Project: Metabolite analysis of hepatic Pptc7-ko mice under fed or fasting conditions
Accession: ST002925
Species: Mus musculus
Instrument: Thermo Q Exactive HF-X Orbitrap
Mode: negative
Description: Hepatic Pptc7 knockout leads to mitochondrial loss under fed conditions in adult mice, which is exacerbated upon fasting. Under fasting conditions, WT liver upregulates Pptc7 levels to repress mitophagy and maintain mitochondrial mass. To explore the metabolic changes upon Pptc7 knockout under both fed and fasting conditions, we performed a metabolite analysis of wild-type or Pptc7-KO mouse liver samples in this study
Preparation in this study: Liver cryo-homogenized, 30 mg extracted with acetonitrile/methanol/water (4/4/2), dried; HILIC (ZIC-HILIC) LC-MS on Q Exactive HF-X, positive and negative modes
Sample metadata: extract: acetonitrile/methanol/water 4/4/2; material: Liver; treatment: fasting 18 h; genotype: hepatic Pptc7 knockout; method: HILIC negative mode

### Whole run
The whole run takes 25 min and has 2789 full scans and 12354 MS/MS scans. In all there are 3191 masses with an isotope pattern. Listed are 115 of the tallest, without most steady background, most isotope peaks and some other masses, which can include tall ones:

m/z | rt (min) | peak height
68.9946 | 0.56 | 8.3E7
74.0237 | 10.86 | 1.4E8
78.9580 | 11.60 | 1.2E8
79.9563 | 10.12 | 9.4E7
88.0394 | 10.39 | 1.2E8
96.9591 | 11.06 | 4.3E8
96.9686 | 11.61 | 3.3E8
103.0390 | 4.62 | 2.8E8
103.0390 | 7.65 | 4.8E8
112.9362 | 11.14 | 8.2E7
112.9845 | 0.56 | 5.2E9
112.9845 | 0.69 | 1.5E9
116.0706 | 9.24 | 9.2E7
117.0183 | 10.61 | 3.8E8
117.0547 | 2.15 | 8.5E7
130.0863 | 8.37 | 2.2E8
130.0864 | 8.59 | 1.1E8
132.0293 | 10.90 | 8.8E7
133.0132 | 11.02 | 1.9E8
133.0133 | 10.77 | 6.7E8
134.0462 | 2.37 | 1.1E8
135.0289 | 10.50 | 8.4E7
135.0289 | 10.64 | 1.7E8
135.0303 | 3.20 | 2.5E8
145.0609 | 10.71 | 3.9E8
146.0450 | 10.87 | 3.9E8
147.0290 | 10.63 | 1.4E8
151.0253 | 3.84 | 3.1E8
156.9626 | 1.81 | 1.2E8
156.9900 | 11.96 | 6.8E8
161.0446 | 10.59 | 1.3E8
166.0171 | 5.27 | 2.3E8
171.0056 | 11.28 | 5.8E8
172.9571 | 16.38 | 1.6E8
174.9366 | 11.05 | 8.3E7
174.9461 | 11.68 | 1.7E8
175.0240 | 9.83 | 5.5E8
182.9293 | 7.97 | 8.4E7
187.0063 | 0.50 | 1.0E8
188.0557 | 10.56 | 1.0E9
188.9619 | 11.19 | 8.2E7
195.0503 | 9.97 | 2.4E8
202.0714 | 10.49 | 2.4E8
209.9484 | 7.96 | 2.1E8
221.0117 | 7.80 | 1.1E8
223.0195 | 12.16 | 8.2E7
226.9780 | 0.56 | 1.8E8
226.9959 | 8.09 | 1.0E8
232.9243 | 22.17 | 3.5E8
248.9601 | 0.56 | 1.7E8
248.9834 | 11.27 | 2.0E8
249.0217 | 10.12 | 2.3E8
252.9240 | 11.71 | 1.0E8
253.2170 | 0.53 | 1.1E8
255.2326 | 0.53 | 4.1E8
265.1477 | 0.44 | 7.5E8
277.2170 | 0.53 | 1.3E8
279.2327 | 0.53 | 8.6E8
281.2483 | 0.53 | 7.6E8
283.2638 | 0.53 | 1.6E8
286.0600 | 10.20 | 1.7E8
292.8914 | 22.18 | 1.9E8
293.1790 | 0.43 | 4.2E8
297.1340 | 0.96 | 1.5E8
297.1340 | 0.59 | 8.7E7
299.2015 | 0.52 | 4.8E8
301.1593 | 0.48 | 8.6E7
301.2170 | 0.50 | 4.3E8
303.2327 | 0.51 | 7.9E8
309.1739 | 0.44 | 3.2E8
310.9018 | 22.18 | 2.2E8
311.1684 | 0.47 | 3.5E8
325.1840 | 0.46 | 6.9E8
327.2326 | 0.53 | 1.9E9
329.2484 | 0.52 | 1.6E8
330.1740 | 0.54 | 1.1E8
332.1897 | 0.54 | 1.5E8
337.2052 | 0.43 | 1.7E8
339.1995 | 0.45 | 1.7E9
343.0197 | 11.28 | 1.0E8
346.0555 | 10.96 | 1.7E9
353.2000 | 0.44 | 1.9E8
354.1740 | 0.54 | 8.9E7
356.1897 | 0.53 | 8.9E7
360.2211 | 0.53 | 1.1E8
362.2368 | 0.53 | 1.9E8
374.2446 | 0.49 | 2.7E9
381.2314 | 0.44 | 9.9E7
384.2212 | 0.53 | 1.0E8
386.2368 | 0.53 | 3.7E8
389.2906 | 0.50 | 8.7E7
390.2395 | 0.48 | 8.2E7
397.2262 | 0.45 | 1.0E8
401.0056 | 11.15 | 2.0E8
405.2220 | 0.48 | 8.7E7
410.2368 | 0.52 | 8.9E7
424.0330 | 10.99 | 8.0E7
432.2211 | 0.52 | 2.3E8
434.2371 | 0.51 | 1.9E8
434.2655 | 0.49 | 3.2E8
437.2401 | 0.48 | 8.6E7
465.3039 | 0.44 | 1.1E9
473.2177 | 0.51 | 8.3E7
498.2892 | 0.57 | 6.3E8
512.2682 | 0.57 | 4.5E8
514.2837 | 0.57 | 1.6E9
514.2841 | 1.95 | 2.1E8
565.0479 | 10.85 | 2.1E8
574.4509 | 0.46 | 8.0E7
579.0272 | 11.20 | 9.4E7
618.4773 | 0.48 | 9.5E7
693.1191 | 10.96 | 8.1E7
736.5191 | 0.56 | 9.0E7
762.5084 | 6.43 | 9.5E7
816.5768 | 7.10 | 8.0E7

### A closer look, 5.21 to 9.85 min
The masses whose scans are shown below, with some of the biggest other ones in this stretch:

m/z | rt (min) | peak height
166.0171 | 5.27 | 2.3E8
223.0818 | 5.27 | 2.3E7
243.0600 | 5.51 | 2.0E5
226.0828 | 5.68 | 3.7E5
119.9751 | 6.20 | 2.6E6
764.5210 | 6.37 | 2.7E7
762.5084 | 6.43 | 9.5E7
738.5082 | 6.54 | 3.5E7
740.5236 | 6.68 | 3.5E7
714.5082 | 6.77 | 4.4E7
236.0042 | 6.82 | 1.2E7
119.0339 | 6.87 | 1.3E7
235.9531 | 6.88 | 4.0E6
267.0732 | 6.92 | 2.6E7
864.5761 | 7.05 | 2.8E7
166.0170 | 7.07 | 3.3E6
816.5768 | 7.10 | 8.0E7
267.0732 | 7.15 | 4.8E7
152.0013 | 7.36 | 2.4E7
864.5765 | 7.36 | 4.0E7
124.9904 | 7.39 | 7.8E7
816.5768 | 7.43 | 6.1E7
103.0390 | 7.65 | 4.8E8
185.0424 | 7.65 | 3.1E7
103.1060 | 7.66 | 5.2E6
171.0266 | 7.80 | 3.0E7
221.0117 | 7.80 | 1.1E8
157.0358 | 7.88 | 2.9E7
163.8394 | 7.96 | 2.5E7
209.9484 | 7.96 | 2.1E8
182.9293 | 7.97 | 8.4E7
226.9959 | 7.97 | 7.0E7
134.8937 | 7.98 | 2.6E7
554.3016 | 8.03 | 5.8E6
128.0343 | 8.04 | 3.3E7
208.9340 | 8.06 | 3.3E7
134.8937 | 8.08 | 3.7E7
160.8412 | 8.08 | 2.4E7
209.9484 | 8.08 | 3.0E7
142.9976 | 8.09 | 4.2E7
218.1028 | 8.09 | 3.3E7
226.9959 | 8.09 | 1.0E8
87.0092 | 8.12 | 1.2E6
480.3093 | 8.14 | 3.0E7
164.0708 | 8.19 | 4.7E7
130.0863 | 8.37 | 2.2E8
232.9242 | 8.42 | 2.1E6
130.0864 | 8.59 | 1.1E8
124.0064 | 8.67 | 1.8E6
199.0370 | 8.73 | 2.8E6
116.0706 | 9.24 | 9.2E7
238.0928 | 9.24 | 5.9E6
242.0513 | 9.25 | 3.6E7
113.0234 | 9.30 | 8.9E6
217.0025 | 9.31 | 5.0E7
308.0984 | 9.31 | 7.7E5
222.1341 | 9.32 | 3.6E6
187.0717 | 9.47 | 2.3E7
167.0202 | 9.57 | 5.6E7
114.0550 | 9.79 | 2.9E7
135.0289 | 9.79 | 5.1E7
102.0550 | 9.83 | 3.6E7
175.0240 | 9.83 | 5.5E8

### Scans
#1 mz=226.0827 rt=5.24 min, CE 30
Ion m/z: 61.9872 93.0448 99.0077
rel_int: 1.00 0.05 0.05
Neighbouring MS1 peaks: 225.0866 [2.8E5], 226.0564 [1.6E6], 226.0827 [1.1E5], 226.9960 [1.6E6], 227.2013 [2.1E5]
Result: Formula candidates: C9H12N3O4- 0.81. Under C9H12N3O4-: peaks explained: 99.0077 C4H3O3-, 93.0448 C5H5N2-. The spectrum may be mixed.

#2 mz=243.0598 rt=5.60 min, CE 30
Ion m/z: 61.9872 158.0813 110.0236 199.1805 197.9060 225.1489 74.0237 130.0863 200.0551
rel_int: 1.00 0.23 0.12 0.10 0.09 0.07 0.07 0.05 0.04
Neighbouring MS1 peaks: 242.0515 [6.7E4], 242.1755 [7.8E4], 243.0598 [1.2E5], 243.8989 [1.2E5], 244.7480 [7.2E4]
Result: No annotation.

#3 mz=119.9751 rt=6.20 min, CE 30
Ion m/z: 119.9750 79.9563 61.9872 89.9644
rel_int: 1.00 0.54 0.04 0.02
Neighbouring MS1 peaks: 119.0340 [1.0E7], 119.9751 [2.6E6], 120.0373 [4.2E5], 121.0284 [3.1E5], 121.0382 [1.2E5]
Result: Ion C2H2NO3S-, likely [M-H]- of C2H3NO3S; structure open. Confidence 0.84.
Structure candidates for C2H3NO3S [M-H]-, most likely first:
11% cyanomethanesulfonic acid, N#CCS(=O)(=O)O
4% oxirene-2-sulfonamide, NS(=O)(=O)C1=CO1
85% something else
Fragment ions:
89.9644 CNO2S- loss of CH2O
119.9750 C2H2NO3S- precursor

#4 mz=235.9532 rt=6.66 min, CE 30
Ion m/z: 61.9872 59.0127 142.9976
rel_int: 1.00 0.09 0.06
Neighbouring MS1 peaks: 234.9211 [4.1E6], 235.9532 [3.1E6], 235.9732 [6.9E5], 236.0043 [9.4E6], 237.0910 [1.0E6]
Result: No annotation. The spectrum may be mixed.

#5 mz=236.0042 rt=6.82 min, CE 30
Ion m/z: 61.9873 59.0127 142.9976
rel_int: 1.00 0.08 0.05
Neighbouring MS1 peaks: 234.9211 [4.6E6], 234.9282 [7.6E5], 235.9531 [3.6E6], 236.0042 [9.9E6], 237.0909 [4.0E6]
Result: Formula candidates: C6H6NO9- 0.81. Under C6H6NO9-: assigned ions: 142.9976 C5H3O5-, 59.0127 C2H3O2-.

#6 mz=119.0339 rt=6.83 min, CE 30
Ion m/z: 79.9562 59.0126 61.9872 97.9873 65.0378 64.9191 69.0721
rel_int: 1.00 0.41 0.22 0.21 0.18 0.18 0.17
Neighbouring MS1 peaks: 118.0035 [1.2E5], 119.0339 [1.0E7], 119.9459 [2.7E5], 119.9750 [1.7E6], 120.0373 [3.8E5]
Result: Likely inorganic or metal-containing ion. This scan alone may not settle the call. Confidence 0.78.

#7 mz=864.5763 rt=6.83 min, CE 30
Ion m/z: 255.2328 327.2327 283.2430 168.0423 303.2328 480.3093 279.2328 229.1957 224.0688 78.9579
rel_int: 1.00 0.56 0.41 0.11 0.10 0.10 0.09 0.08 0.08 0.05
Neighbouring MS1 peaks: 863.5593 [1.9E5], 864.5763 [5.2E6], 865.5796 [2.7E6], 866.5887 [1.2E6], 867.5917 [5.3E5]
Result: Ion formula C48H83NO10P-; adduct and structure open. Confidence 0.98. Likely class: Glycerophospholipids.
Fragment ions:
78.9579 O3P-
168.0423 C4H11NO4P-
224.0688 C7H15NO5P-
229.1957 C17H25-
480.3093 C30H42NO4-

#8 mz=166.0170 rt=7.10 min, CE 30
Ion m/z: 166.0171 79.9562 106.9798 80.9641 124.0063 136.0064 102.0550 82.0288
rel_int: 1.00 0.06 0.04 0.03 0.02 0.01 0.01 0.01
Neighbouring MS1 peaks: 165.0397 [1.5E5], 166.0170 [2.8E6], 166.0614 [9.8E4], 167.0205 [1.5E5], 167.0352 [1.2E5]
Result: Likely N-Acetyltaurine, CC(=O)NCCS(=O)(=O)O (C4H9NO4S, [M-H]-). Confidence 0.74.
Structure candidates for C4H9NO4S [M-H]-, most likely first:
74% N-Acetyltaurine, CC(=O)NCCS(=O)(=O)O
26% something else
Fragment ions:
80.9641 HO3S- loss of C4H7NO
82.0288 C4H4NO-
102.0550 C4H8NO2- loss of O2S
106.9798 C2H3O3S- loss of C2H5NO
124.0063 C2H6NO3S- taurine
136.0064 C3H6NO3S- loss of CH2O
166.0171 C4H8NO4S- precursor

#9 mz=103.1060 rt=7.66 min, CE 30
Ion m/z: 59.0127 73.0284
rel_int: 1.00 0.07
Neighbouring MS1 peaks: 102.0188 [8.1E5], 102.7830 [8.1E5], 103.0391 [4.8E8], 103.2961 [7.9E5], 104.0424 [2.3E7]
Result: No annotation. The spectrum may be mixed.

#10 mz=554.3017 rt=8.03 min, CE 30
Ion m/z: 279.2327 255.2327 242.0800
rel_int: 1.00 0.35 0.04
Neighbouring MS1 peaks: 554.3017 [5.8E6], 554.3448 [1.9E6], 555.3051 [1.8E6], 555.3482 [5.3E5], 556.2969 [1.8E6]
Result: Tentatively the lipid LPC 18:2 (C26H50NO7P, [M+Cl]-). Confidence 0.65.

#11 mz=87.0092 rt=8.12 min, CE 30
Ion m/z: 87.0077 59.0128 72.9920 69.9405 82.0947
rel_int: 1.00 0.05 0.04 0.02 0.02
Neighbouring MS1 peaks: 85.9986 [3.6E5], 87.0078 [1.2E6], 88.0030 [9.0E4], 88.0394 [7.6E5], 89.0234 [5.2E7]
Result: Tentative composition C3H3O3-. Confidence 0.54.
Structure candidates for C3H4O3 [M-H]-, most likely first:
38% Pyruvic acid, CC(=O)C(=O)O
62% something else
Fragment ions:
59.0128 C2H3O2- loss of CO
72.9920 C2HO3- loss of CH2
87.0077 C3H3O3- precursor

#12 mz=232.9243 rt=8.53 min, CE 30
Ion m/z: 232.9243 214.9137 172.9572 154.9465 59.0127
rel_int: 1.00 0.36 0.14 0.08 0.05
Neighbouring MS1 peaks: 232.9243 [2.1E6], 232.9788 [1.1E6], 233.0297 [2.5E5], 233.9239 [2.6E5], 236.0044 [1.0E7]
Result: Likely inorganic or metal-containing ion. Confidence 0.80.

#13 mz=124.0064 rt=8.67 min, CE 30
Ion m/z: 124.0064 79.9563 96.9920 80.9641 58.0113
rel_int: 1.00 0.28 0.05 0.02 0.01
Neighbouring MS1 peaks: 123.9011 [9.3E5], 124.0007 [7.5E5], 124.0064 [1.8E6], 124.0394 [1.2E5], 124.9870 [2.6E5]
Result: Likely inorganic or metal-containing ion. Confidence 0.65.

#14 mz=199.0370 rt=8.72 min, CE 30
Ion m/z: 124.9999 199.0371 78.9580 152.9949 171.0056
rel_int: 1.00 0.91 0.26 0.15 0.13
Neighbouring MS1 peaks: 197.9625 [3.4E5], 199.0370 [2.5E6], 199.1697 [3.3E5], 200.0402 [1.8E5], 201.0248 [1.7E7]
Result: Tentative composition C5H12O6P-. Confidence 0.74.
Fragment ions:
78.9580 O3P-
124.9999 C2H6O4P- loss of C3H6O2
152.9949 C3H6O5P- loss of C2H6O
171.0056 C3H8O6P- loss of C2H4
199.0371 C5H12O6P- precursor

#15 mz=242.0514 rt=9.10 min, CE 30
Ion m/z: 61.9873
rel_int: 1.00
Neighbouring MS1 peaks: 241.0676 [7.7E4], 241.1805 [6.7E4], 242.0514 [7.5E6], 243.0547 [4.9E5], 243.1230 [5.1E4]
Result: Tentative composition C6H12NO9-. Confidence 0.74.

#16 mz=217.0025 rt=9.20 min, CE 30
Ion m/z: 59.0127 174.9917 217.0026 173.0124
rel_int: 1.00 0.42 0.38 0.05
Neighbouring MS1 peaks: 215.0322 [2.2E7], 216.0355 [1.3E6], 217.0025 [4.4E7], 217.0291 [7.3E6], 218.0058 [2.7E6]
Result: Losses from the precursor: C2H2O to 174.9917. Formula candidates: C4H11O6P2- 0.17.

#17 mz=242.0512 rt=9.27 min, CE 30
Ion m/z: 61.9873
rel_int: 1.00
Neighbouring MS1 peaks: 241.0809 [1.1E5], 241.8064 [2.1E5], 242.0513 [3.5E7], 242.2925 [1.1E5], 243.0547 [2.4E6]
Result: Tentative composition C6H12NO9-. Confidence 0.74.

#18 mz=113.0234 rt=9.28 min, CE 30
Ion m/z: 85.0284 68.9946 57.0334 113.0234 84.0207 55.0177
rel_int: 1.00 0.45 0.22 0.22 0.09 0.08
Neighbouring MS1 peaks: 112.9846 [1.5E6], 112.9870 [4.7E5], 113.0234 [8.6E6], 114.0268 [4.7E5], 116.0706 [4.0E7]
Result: Ion C5H5O3-, likely [M-H]- of C5H6O3; structure open. Confidence 0.89.
Structure candidates for C5H6O3 [M-H]-, most likely first:
39% CC1=C(O)C(=O)CO1
6% 2-methyloxolane-3,4-dione, CC1OCC(=O)C1=O
4% 3-hydroxy-2H-pyran-5-one, O=C1C=C(O)COC1
51% something else
Fragment ions:
55.0177 C3H3O- loss of C2H2O2
57.0334 C3H5O- loss of C2O2
85.0284 C4H5O2- loss of CO
113.0234 C5H5O3- precursor

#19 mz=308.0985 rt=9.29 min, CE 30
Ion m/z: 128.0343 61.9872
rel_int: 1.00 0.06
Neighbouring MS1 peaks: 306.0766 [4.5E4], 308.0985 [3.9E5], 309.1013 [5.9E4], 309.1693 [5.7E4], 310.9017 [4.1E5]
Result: Tentative composition C11H18NO9-. Confidence 0.58.
Structure candidates for C11H19NO9 [M-H]-, most likely first:
14% NC(CCC(=O)OC1OC(CO)C(O)C(O)C1O)C(=O)O
4% NC(CCC(=O)OC(C=O)C(O)C(O)C(O)CO)C(=O)O
3% NC(CCC(=O)O)C(=O)OCC(O)C(O)C(O)C(O)C=O
79% something else
Fragment ions:
128.0343 C5H6NO3-

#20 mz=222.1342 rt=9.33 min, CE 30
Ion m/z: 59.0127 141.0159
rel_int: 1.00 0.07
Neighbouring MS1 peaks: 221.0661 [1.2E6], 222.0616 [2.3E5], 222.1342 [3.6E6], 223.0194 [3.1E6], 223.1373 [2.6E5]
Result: Ion formula C9H20NO5-; adduct and structure open. This scan alone may not settle the call. Confidence 0.94.
Fragment ions:
59.0127 C2H3O2-

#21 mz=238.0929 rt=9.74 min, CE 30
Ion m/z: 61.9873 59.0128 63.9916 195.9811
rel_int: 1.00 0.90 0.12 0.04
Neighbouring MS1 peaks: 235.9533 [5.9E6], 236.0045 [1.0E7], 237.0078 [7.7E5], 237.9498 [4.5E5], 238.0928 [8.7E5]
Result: Ion formula C8H16NO7-; adduct and structure open. This scan alone may not settle the call. Confidence 0.97.
Fragment ions:
59.0128 C2H3O2-

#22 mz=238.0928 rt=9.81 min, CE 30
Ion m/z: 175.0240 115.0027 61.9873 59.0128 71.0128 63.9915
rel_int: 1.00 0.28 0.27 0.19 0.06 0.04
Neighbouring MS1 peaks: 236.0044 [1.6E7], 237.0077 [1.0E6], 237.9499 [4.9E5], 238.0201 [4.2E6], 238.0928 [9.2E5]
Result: Tentative composition C8H16NO7-. This scan alone may not settle the call. Confidence 0.74. The spectrum may be mixed.
Fragment ions:
59.0128 C2H3O2-
71.0128 C3H3O2-
115.0027 C4H3O4-
175.0240 C6H7O6-

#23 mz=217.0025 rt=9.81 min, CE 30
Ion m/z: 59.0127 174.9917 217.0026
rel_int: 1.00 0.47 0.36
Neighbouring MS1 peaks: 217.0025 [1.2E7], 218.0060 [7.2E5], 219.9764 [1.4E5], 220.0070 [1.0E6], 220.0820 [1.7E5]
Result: Losses from the precursor: C2H2O to 174.9917. Formula candidates: C4H11O6P2- 0.19.

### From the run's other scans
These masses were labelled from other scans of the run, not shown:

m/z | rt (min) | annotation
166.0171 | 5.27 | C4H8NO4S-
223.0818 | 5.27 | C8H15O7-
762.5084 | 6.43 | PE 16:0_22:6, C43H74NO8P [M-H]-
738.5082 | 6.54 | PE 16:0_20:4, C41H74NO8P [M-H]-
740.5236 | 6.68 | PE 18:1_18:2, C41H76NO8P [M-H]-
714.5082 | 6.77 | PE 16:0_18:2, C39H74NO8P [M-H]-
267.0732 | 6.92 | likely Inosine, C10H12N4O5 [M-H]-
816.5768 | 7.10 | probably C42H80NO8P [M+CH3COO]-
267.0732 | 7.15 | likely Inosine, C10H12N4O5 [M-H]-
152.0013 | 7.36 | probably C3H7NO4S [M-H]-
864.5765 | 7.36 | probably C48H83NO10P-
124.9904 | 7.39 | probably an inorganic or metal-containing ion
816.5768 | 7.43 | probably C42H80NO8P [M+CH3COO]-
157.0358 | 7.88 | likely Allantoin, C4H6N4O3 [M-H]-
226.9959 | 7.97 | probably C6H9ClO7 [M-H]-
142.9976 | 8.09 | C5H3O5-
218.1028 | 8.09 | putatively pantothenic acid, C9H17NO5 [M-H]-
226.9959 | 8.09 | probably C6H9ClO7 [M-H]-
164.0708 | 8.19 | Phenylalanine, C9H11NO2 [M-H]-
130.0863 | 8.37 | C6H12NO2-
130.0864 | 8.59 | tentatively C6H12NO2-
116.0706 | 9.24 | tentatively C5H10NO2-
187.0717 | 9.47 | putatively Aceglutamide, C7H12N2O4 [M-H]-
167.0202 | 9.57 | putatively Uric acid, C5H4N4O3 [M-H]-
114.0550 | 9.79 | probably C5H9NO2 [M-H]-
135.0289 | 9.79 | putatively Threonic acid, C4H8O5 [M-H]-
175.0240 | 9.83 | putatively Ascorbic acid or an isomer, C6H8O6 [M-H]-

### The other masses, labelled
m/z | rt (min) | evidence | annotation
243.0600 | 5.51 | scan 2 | no label
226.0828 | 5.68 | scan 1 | no label
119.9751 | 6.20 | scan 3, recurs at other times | probably C2H3NO3S [M-H]- (perhaps background, or a peak's tail)
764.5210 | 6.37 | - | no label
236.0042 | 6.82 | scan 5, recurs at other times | no label (perhaps background, or a peak's tail)
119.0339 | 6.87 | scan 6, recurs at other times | probably an inorganic or metal-containing ion (perhaps background, or a peak's tail)
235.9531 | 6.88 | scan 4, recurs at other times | no label (perhaps background, or a peak's tail)
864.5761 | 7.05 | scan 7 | C48H83NO10P-
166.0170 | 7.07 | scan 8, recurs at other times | likely N-Acetyltaurine, C4H9NO4S [M-H]- (perhaps background, or a peak's tail)
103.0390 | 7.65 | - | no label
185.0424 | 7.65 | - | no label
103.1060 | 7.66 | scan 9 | no label
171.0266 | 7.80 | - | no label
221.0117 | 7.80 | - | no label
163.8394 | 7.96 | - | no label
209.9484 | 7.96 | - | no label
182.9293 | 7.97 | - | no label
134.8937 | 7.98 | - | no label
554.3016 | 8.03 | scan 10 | tentatively LPC 18:2, C26H50NO7P [M+Cl]-
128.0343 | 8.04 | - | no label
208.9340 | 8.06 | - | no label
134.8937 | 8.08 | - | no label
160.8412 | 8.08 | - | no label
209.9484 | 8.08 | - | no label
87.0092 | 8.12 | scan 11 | tentatively C3H3O3-
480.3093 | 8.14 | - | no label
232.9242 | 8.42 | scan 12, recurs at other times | probably an inorganic or metal-containing ion (perhaps background, or a peak's tail)
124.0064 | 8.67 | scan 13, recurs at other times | probably an inorganic or metal-containing ion (perhaps background, or a peak's tail)
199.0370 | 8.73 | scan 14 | tentatively C5H12O6P-
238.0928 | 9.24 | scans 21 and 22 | probably C8H16NO7-
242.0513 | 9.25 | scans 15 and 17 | tentatively C6H12NO9-
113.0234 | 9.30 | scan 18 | probably C5H6O3 [M-H]-
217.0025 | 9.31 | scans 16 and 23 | no label
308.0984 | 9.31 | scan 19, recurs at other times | tentatively C11H18NO9- (perhaps background, or a peak's tail)
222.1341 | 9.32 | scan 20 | probably C9H20NO5-
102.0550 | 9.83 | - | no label